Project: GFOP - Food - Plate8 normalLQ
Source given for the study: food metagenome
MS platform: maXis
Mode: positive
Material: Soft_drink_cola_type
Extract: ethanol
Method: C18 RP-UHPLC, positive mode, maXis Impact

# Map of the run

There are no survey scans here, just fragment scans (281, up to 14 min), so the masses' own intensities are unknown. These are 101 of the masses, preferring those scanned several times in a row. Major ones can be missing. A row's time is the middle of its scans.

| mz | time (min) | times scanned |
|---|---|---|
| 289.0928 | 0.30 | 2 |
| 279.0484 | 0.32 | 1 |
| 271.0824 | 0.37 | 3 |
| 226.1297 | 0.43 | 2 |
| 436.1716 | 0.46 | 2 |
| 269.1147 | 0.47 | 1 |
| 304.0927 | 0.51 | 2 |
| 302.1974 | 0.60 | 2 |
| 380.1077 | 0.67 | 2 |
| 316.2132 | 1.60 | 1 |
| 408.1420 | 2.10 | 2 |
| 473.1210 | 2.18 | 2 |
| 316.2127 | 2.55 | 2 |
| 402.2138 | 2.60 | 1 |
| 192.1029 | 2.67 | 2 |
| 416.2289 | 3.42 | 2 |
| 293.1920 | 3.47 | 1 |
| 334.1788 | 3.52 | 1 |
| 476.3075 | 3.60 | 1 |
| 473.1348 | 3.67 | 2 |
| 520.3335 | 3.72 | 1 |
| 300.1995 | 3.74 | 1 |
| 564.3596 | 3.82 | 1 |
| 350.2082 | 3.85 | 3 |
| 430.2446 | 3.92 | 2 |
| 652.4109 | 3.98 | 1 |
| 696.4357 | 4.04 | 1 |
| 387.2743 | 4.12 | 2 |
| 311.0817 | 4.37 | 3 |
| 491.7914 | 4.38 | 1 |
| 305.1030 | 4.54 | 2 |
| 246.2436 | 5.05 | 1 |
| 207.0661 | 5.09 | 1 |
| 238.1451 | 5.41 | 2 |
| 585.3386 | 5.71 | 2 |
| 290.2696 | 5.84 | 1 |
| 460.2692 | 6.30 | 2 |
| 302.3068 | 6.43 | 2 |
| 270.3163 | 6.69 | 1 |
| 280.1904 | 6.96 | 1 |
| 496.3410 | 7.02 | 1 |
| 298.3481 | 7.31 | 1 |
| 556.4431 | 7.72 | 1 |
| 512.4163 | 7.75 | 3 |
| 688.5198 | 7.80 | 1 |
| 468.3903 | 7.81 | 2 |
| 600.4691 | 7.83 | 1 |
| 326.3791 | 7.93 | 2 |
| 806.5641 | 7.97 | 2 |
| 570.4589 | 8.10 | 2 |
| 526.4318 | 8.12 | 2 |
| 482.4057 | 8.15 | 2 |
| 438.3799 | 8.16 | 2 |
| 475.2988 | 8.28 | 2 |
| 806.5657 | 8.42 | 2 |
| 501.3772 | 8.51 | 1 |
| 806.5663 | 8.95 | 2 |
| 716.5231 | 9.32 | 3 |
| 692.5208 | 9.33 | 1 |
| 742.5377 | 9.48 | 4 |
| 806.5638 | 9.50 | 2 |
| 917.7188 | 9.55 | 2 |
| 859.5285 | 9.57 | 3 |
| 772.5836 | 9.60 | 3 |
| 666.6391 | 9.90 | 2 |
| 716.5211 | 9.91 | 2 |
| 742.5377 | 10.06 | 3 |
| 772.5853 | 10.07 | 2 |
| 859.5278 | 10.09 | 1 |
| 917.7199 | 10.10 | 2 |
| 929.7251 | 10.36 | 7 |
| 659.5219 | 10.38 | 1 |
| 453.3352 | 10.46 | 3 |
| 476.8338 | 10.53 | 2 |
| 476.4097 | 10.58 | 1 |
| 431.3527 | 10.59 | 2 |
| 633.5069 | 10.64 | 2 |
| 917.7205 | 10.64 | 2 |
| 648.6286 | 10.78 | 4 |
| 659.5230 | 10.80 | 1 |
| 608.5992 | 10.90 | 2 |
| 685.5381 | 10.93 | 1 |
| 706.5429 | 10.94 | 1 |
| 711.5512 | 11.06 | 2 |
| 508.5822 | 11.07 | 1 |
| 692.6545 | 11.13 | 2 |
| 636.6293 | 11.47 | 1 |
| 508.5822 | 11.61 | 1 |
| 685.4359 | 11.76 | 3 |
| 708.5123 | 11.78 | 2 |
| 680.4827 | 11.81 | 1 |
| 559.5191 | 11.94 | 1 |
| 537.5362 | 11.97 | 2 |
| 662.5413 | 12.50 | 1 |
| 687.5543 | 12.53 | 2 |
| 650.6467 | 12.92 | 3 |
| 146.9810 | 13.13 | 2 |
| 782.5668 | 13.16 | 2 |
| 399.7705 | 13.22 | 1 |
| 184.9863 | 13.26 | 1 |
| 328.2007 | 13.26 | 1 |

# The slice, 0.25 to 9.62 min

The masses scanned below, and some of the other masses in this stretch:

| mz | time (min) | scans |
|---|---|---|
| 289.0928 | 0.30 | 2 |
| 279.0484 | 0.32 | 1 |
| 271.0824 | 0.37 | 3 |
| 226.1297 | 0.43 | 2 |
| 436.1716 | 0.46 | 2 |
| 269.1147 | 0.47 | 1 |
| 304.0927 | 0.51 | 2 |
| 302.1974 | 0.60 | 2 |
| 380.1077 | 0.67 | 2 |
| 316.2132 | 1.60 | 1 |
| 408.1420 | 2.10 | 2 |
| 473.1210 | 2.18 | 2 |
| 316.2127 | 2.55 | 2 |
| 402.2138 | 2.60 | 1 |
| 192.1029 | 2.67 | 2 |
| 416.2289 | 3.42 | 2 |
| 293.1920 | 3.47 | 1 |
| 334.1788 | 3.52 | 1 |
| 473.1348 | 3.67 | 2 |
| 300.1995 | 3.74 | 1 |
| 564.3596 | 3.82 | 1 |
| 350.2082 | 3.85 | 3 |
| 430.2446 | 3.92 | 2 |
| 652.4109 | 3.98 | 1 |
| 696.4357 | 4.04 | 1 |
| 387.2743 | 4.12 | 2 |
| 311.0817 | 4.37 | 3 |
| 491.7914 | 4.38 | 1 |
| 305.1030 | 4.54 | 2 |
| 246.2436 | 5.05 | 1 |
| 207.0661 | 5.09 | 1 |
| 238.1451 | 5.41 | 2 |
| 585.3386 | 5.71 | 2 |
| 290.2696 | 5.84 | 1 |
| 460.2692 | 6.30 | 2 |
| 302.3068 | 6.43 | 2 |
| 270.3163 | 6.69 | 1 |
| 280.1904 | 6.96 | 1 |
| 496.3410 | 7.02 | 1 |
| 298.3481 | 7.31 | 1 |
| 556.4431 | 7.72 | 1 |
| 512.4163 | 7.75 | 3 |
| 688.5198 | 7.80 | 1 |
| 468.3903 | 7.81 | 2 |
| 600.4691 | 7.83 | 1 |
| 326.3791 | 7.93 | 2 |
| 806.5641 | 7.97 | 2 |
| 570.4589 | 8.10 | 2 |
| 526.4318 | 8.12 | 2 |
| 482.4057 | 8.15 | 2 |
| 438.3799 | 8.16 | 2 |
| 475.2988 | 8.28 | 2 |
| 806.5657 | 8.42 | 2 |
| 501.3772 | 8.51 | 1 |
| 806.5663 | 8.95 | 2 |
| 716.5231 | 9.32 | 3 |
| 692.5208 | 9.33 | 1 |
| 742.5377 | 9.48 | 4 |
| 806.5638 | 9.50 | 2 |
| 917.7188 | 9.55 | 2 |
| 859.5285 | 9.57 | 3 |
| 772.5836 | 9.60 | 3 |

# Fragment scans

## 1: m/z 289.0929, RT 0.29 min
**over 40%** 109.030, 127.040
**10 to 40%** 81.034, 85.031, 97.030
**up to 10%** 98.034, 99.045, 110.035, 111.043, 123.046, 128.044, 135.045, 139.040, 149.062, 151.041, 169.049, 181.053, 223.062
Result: The ion is C12H17O8+. Estimated probability 1.00.
Peak formulas, by exact mass: m/z 81.034 C5H5O+; m/z 97.030 C5H5O2+; m/z 99.045 C5H7O2+; m/z 109.030 C6H5O2+; m/z 123.046 C7H7O2+; m/z 127.040 C6H7O3+; m/z 135.045 C8H7O2+; m/z 139.040 C7H7O3+; m/z 151.041 C8H7O3+; m/z 169.049 C8H9O4+; m/z 223.062 C11H11O5+

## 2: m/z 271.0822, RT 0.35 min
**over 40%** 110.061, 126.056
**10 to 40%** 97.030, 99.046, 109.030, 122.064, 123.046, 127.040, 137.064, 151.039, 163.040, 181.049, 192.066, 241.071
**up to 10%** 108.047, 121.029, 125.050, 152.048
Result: Ion formula probably C12H15O7+. This ion alone may not settle the call.

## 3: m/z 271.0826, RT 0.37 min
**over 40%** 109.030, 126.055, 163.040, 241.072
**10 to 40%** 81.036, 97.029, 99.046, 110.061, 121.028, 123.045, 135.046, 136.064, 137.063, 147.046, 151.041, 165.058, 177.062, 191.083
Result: Ion formula probably C12H15O7+. Estimated probability 0.57.
Peak formulas, by exact mass: m/z 97.029 C5H5O2+; m/z 109.030 C6H5O2+; m/z 121.028 C7H5O2+; m/z 123.045 C7H7O2+; m/z 135.046 C8H7O2+; m/z 147.046 C9H7O2+; m/z 151.041 C8H7O3+; m/z 163.040 C9H7O3+; m/z 241.072 C11H13O6+ (loss of CH2O)

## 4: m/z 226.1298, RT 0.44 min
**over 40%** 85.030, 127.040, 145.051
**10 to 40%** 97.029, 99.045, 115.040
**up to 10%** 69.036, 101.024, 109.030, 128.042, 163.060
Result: Ion C8H20NO6+, likely [M+NH4]+ of C8H16O6; structure open. Estimated probability 0.99. Likely class: Organooxygen compounds.
Peak formulas, by exact mass: m/z 69.036 C4H5O+; m/z 85.030 C4H5O2+; m/z 97.029 C5H5O2+; m/z 99.045 C5H7O2+; m/z 101.024 C4H5O3+; m/z 109.030 C6H5O2+; m/z 115.040 C5H7O3+; m/z 127.040 C6H7O3+; m/z 145.051 C6H9O4+; m/z 163.060 C6H11O5+
Ranked candidates for C8H16O6 [M+NH4]+: Eleutheroside C, CCOC1OC(CO)C(O)C(O)C1O (0.45); Ethyl beta-d-galactofuranoside, CCOC1OC(C(O)CO)C(O)C1O (0.13); other (0.42)

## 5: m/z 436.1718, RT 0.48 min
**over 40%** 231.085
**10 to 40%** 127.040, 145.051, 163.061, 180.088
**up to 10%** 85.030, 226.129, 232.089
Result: Ion formula probably C20H26N3O8+. This ion alone may not settle the call. Estimated probability 0.54.
Peak formulas, by exact mass: m/z 85.030 C4H5O2+; m/z 127.040 C6H7O3+; m/z 145.051 C6H9O4+; m/z 163.061 C6H11O5+; m/z 180.088 C6H14NO5+; m/z 226.129 C8H20NO6+

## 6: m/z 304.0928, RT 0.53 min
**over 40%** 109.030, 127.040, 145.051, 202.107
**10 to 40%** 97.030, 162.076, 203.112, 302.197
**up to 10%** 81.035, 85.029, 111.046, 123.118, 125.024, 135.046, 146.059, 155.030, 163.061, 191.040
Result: By mass alone: 123.118 C9H15+, 111.046 C6H7O2+. Candidate ion formulas, none certain: C10H20NNaO6P+, score 0.17.

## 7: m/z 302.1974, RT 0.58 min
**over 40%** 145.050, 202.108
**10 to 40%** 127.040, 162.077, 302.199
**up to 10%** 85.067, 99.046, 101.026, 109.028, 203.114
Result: Likely CC1(C)CC(O)CC(C)(C)N1CCOC(=O)CCC(=O)O (C15H27NO5, [M+H]+). Estimated probability 0.71.
Peak formulas, by exact mass: m/z 99.046 C5H7O2+; m/z 109.028 C6H5O2+; m/z 127.040 C6H7O3+; m/z 145.050 C6H9O4+; m/z 162.077 C6H12NO4+; m/z 202.108 C9H16NO4+; m/z 302.199 C15H28NO5+ (precursor)
Ranked candidates for C15H27NO5 [M+H]+: CC1(C)CC(O)CC(C)(C)N1CCOC(=O)CCC(=O)O (0.71); other (0.29)

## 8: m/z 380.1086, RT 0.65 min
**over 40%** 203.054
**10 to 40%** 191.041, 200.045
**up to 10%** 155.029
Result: Neutral losses: C6H12O6 to 200.045. Candidate ion formulas, none certain: C14H19N3NaO8+, score 0.15.

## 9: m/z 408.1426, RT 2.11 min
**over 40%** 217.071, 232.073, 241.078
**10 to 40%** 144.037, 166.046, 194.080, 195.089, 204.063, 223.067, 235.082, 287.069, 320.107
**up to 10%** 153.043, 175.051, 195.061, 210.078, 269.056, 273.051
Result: Candidate ion formulas, none certain: C18H22N3O8+, score 0.34.

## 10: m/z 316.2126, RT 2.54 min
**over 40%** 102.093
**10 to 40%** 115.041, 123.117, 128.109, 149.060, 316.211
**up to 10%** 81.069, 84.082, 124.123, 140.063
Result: Ion C16H30NO5+, likely [M+H]+ of C16H29NO5; structure open. Estimated probability 0.90. Likely class: Fatty Acyls.
Peak formulas, by exact mass: m/z 81.069 C6H9+; m/z 84.082 C5H10N+; m/z 102.093 C5H12NO+; m/z 115.041 C5H7O3+; m/z 123.117 C9H15+; m/z 128.109 C7H14NO+; m/z 149.060 C9H9O2+; m/z 316.211 C16H30NO5+ (precursor)
Ranked candidates for C16H29NO5 [M+H]+: COC(=O)CCC(=O)OCCN1C(C)(C)CC(O)CC1(C)C (0.11); CC1(C)CC(OC(=O)CCCC(=O)O)CC(C)(C)N1CCO (in silico) (0.03); COC(=O)CCC(=O)OC1CC(C)(C)N(CCO)C(C)(C)C1 (in silico) (0.03); other (0.83)

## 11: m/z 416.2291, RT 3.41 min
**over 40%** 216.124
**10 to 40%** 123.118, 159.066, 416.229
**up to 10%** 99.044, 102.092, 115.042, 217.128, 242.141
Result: Ion C20H34NO8+, likely [M+H]+ of C20H33NO8; structure open. Estimated probability 0.92.
Peak formulas, by exact mass: m/z 99.044 C5H7O2+; m/z 102.092 C5H12NO+; m/z 123.118 C9H15+; m/z 159.066 C7H11O4+; m/z 216.124 C10H18NO4+; m/z 242.141 C12H20NO4+; m/z 416.229 C20H34NO8+ (precursor)

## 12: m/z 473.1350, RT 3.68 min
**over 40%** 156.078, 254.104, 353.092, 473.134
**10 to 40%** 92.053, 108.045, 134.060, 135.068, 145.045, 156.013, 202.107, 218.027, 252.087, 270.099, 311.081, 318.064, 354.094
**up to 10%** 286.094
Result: Ion C18H25N4O9S+, likely [M+H]+ of C18H24N4O9S; structure open. Estimated probability 0.99.
Peak formulas, by exact mass: m/z 92.053 C3H10NS+; m/z 108.045 C6H6NO+; m/z 134.060 C8H8NO+; m/z 135.068 C6H7N4+; m/z 145.045 C5H9N2OS+; m/z 156.013 C6H6NO2S+; m/z 156.078 C6H10N3O2+; m/z 254.104 C12H16NO5+; m/z 473.134 C18H25N4O9S+ (precursor)
Ranked candidates for C18H24N4O9S [M+H]+: COc1cc(NS(=O)(=O)c2ccc(NC3OC(CO)C(O)C(O)C3O)cc2)nc(OC)n1 (in silico) (0.18); other (0.82)

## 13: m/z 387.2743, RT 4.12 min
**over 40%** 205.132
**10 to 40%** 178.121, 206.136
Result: The ion is C20H36N4NaO2+. Estimated probability 0.98.
Peak formulas, by exact mass: m/z 178.121 C9H17NNaO+; m/z 205.132 C10H18N2NaO+

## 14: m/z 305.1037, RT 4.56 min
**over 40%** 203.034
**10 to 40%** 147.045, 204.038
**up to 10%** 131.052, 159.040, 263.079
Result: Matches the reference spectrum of Oxypeucedanin. Formula C16H16O6, ion [M+H]+, structure CC(C)(O)C(O)COc1c2ccoc2cc2oc(=O)ccc12.
Peak formulas, by exact mass: m/z 147.045 C9H7O2+; m/z 203.034 C11H7O4+

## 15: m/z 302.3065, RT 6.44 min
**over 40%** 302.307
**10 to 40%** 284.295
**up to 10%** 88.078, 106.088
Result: The ion is C18H40NO2+. Estimated probability 1.00.
Peak formulas, by exact mass: m/z 284.295 C18H38NO+ (loss of H2O); m/z 302.307 C18H40NO2+ (precursor)

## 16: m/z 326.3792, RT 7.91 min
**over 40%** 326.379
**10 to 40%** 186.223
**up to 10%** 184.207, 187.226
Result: Didecyl-dimethylammonium, CCCCCCCCCC[N+](C)(C)CCCCCCCCCC or a close isomer (C22H48N, [M]+). Estimated probability 0.96.
Peak formulas, by exact mass: m/z 184.207 C12H26N+; m/z 186.223 C12H28N+; m/z 326.379 C22H48N+ (precursor)

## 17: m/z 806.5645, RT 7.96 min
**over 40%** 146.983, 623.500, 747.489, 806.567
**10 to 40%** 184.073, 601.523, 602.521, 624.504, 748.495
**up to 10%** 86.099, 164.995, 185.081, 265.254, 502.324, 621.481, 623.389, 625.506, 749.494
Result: Ion formula probably C44H82NNaO8P+. Estimated probability 0.74. Likely class: Glycerophospholipids.
Peak formulas, by exact mass: m/z 146.983 C2H5NaO4P+; m/z 806.567 C44H82NNaO8P+ (precursor)

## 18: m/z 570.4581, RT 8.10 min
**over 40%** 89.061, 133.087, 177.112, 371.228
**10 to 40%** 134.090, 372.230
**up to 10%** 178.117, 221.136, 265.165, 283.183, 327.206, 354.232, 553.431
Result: Ion C29H64NO9+, likely [M+NH4]+ of C29H60O9; structure open. Estimated probability 0.94.
Peak formulas, by exact mass: m/z 89.061 C4H9O2+; m/z 133.087 C6H13O3+; m/z 177.112 C8H17O4+; m/z 221.136 C17H17+; m/z 265.165 C12H25O6+; m/z 327.206 C14H31O8+; m/z 371.228 C16H35O9+; m/z 553.431 C29H61O9+ (loss of NH3)
Ranked candidates for C29H60O9 [M+NH4]+: CCCCCCCCCCCC(C)OCCOCCOCCOCCOCCOCCOCCOCCO (0.26); CCCCCCCCCCCCCOCCOCCOCCOCCOCCOCCOCCOCCO (0.14); CCCCCCCCCCC(CC)OCCOCCOCCOCCOCCOCCOCCOCCO (in silico) (0.04); CCCCCCC(CCCCCC)OCCOCCOCCOCCOCCOCCOCCOCCO (in silico) (0.03); other (0.53)

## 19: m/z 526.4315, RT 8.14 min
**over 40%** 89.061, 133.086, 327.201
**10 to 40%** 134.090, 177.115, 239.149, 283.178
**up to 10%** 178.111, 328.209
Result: Ion C27H60NO8+, likely [M+NH4]+ of C27H56O8; structure open. Estimated probability 0.97.
Peak formulas, by exact mass: m/z 239.149 C10H23O6+; m/z 283.178 C12H27O7+; m/z 327.201 C14H31O8+
Ranked candidates for C27H56O8 [M+NH4]+: CCCCCCCCCCCCCOCCOCCOCCOCCOCCOCCOCCO (0.19); CCCCCCCCCCCC(C)OCCOCCOCCOCCOCCOCCOCCO (in silico) (0.10); other (0.71)

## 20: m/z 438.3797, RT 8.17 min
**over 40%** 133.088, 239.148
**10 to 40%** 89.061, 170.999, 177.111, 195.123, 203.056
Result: Ion C23H52NO6+, likely [M+NH4]+ of C23H48O6; structure open. Estimated probability 0.86. Likely class: Organooxygen compounds.
Peak formulas, by exact mass: m/z 195.123 C8H19O5+
Ranked candidates for C23H48O6 [M+NH4]+: 2-[2-[2-[2-(2-tridecoxyethoxy)ethoxy]ethoxy]ethoxy]ethanol, CCCCCCCCCCCCCOCCOCCOCCOCCOCCO (0.20); CCCCCCCCCCCC(C)OCCOCCOCCOCCOCCO (in silico) (0.11); other (0.69)

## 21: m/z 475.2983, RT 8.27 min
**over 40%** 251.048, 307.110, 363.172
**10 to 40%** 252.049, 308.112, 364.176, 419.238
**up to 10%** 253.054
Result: Ion C28H44O4P+, likely [M+H]+ of C28H43O4P; structure open. Estimated probability 0.90. Likely class: Organic phosphoric acids and derivatives.
Peak formulas, by exact mass: m/z 251.048 C12H12O4P+; m/z 307.110 C16H20O4P+; m/z 363.172 C20H28O4P+; m/z 419.238 C24H36O4P+ (loss of C4H8)

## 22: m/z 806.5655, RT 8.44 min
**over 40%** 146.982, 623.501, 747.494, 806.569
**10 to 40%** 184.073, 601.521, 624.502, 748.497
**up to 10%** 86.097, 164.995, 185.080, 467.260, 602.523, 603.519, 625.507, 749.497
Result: Ion formula probably C44H82NNaO8P+. Estimated probability 0.74. Likely class: Glycerophospholipids.
Peak formulas, by exact mass: m/z 86.097 C5H12N+; m/z 146.982 C2H5NaO4P+; m/z 747.494 C41H73NaO8P+ (loss of C3H9N); m/z 748.497 C40H72NNaO8P+ (loss of C4H10); m/z 806.569 C44H82NNaO8P+ (precursor)

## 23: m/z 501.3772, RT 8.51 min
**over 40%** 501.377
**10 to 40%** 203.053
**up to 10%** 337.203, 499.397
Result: Ion C26H54NaO7+, likely [M+Na]+ of C26H54O7; structure open. This ion alone may not settle the call. Estimated probability 0.74.
Peak formulas, by exact mass: m/z 203.053 C6H12NaO6+; m/z 501.377 C26H54NaO7+ (precursor)

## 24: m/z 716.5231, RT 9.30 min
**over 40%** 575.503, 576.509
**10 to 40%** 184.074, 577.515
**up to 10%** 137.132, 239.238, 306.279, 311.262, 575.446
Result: The ion is C39H75NO8P+. Estimated probability 1.00.
Peak formulas, by exact mass: m/z 137.132 C10H17+; m/z 184.074 C5H15NO4P+; m/z 239.238 C16H31O+; m/z 306.279 C20H36NO+; m/z 575.446 C32H64O6P+

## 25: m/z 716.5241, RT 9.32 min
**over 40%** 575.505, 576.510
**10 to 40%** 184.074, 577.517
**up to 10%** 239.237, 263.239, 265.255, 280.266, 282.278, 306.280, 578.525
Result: The ion is C39H75NO8P+. Estimated probability 1.00. Likely class: Glycerophospholipids.
Peak formulas, by exact mass: m/z 184.074 C5H15NO4P+; m/z 239.237 C16H31O+; m/z 263.239 C18H31O+; m/z 265.255 C18H33O+; m/z 280.266 C18H34NO+; m/z 282.278 C18H36NO+; m/z 306.280 C20H36NO+; m/z 575.505 C37H67O4+

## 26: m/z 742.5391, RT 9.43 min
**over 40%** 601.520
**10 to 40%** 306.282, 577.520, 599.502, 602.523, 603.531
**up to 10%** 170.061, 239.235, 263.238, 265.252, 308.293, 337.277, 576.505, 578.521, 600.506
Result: Level 3: PE 36:3 | C41H76NO8P | [M+H]+.
Peak formulas, by exact mass: m/z 170.061 C11H8NO+; m/z 263.238 C18H31O+; m/z 265.252 C18H33O+; m/z 306.282 C20H36NO+; m/z 337.277 C21H37O3+; m/z 576.505 C36H66NO4+; m/z 601.520 C39H69O4+

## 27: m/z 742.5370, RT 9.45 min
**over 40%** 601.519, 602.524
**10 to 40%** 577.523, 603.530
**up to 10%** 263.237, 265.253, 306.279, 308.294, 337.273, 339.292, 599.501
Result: Fragments are those of a phosphatidylethanolamine. Mass fits PE 36:3, C41H76NO8P, as [M+H]+.
Peak formulas, by exact mass: m/z 263.237 C18H31O+; m/z 265.253 C18H33O+; m/z 306.279 C20H36NO+; m/z 308.294 C20H38NO+; m/z 337.273 C21H37O3+; m/z 339.292 C21H39O3+; m/z 577.523 C37H69O4+; m/z 601.519 C39H69O4+

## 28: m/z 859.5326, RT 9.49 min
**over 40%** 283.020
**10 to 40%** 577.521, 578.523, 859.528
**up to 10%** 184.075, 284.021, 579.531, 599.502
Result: Ion C43H81NaO13P+, likely [M+Na]+ of C43H81O13P; structure open. Estimated probability 0.96.

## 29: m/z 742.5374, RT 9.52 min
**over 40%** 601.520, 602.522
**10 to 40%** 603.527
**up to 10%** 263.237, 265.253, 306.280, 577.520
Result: Lipid: PE 36:3 (C41H76NO8P, [M+H]+).
Peak formulas, by exact mass: m/z 263.237 C18H31O+; m/z 265.253 C18H33O+; m/z 306.280 C20H36NO+; m/z 577.520 C37H69O4+; m/z 601.520 C39H69O4+

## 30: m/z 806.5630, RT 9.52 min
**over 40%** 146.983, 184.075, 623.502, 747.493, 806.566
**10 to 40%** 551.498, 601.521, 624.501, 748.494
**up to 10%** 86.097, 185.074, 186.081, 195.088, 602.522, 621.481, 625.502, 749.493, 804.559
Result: Ion formula probably C44H82NNaO8P+. Estimated probability 0.74.
Peak formulas, by exact mass: m/z 86.097 C5H12N+; m/z 146.983 C2H5NaO4P+; m/z 747.493 C41H73NaO8P+ (loss of C3H9N); m/z 806.566 C44H82NNaO8P+ (precursor)

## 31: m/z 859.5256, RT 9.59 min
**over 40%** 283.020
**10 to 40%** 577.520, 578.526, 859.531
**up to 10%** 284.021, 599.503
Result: Ion C43H81NaO13P+, likely [M+Na]+ of C43H81O13P; structure open. Estimated probability 0.97.
Peak formulas, by exact mass: m/z 283.020 C6H13NaO9P+; m/z 859.531 C43H81NaO13P+ (precursor)

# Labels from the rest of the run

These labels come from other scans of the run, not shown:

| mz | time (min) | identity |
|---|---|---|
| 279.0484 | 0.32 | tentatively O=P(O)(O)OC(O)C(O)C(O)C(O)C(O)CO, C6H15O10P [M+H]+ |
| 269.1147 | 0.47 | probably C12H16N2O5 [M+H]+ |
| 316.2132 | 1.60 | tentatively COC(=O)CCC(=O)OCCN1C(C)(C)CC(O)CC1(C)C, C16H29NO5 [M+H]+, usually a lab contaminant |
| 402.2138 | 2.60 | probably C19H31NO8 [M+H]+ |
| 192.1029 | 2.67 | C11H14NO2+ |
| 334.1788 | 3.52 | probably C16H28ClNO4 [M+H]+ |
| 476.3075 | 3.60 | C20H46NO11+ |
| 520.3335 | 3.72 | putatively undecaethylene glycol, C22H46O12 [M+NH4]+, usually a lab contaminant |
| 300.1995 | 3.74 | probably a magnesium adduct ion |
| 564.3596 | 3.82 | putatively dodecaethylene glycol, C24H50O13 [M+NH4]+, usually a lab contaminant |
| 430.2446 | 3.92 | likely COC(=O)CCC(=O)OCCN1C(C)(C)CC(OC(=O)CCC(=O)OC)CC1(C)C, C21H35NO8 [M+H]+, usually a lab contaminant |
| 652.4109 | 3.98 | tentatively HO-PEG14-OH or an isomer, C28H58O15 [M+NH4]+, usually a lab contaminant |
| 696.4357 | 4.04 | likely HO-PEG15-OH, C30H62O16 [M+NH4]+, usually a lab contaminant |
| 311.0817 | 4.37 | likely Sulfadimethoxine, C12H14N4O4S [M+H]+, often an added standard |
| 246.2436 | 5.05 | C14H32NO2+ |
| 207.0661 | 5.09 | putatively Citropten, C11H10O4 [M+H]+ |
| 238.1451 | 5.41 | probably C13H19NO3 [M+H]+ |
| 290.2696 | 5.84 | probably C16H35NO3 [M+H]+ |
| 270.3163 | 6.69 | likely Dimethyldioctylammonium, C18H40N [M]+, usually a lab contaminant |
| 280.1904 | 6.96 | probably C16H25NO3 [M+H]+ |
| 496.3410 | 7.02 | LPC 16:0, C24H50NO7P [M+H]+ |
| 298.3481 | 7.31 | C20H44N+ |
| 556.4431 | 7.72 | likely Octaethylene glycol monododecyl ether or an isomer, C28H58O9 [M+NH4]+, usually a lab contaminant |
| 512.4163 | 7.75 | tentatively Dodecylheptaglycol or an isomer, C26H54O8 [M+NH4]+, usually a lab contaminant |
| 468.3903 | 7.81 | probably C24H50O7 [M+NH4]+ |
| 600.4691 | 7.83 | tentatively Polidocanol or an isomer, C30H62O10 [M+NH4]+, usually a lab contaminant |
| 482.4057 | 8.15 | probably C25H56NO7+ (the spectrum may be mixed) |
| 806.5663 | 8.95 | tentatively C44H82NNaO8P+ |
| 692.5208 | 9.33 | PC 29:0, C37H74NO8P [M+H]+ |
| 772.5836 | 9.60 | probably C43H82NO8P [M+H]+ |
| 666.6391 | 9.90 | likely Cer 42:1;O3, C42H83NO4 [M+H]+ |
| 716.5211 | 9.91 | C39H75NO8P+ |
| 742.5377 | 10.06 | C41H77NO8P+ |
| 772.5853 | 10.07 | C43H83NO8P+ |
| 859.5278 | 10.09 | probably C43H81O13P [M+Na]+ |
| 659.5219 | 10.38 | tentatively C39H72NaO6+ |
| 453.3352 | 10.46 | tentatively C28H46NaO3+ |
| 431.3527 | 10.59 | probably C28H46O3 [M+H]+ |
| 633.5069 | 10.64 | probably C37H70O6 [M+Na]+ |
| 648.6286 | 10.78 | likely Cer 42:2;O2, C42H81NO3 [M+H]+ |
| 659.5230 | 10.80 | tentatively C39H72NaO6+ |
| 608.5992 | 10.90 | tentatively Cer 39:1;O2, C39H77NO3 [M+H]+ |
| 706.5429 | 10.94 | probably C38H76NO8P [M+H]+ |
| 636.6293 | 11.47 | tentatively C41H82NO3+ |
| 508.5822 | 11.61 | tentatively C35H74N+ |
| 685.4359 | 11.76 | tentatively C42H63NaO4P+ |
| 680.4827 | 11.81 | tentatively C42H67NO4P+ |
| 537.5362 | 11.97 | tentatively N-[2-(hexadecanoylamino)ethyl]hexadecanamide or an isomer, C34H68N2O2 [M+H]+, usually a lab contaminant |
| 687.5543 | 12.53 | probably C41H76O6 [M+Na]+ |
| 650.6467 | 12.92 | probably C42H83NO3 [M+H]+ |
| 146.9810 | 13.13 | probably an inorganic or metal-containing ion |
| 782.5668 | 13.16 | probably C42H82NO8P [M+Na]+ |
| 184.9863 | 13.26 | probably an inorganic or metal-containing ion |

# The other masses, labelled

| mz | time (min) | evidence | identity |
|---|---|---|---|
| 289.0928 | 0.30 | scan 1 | C12H17O8+ |
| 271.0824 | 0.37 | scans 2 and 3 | tentatively C12H15O7+ |
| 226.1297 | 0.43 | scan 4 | probably C8H16O6 [M+NH4]+ |
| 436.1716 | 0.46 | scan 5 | tentatively C20H26N3O8+ |
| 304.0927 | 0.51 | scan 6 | not assigned |
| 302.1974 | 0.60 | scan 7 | likely CC1(C)CC(O)CC(C)(C)N1CCOC(=O)CCC(=O)O, C15H27NO5 [M+H]+, usually a lab contaminant |
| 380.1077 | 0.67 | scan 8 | not assigned |
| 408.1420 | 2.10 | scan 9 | not assigned |
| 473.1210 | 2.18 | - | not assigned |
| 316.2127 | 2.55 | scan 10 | probably C16H29NO5 [M+H]+ |
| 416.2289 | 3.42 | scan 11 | probably C20H33NO8 [M+H]+ |
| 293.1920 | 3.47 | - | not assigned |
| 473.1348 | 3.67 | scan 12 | probably C18H24N4O9S [M+H]+ |
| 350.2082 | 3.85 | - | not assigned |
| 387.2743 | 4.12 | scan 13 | C20H36N4NaO2+ |
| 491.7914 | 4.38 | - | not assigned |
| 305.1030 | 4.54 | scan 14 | putatively Oxypeucedanin, C16H16O6 [M+H]+ |
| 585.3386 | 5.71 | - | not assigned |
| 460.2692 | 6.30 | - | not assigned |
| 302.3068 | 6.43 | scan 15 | C18H40NO2+ |
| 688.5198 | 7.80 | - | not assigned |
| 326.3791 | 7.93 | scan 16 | Didecyl-dimethylammonium or an isomer, C22H48N [M]+, usually a lab contaminant |
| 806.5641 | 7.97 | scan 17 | tentatively C44H82NNaO8P+ |
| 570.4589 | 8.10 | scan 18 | probably C29H60O9 [M+NH4]+ |
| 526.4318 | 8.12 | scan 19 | probably C27H56O8 [M+NH4]+ |
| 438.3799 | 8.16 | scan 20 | probably C23H48O6 [M+NH4]+ |
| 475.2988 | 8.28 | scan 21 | probably C28H43O4P [M+H]+ |
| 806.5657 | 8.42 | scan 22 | tentatively C44H82NNaO8P+ |
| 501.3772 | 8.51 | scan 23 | probably C26H54O7 [M+Na]+ |
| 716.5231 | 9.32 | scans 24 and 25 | C39H75NO8P+ |
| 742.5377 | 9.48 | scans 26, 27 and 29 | PE 36:3, C41H76NO8P [M+H]+ |
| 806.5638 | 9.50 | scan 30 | tentatively C44H82NNaO8P+ |
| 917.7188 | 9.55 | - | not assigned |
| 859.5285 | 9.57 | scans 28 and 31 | probably C43H81O13P [M+Na]+ |
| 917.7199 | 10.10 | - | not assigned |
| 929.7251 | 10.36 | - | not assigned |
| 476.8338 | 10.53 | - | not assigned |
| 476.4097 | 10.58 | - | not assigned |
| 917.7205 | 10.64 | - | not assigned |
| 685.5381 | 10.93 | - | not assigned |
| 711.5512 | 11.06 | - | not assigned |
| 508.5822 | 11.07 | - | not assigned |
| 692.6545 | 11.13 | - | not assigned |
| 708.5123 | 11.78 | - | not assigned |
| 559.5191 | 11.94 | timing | probably [M+Na]+ of the molecule that gives 537.5362 (tentatively N-[2-(hexadecanoylamino)ethyl]hexadecanamide or an isomer), usually a lab contaminant |
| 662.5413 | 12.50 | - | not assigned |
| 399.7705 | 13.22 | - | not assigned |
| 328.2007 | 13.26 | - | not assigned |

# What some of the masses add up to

- At 11.97 min, 2 masses probably come from one molecule, tentatively N-[2-(hexadecanoylamino)ethyl]hexadecanamide or an isomer (C34H68N2O2), usually a lab contaminant: 537.5362 [M+H]+ and 559.5191 [M+Na]+.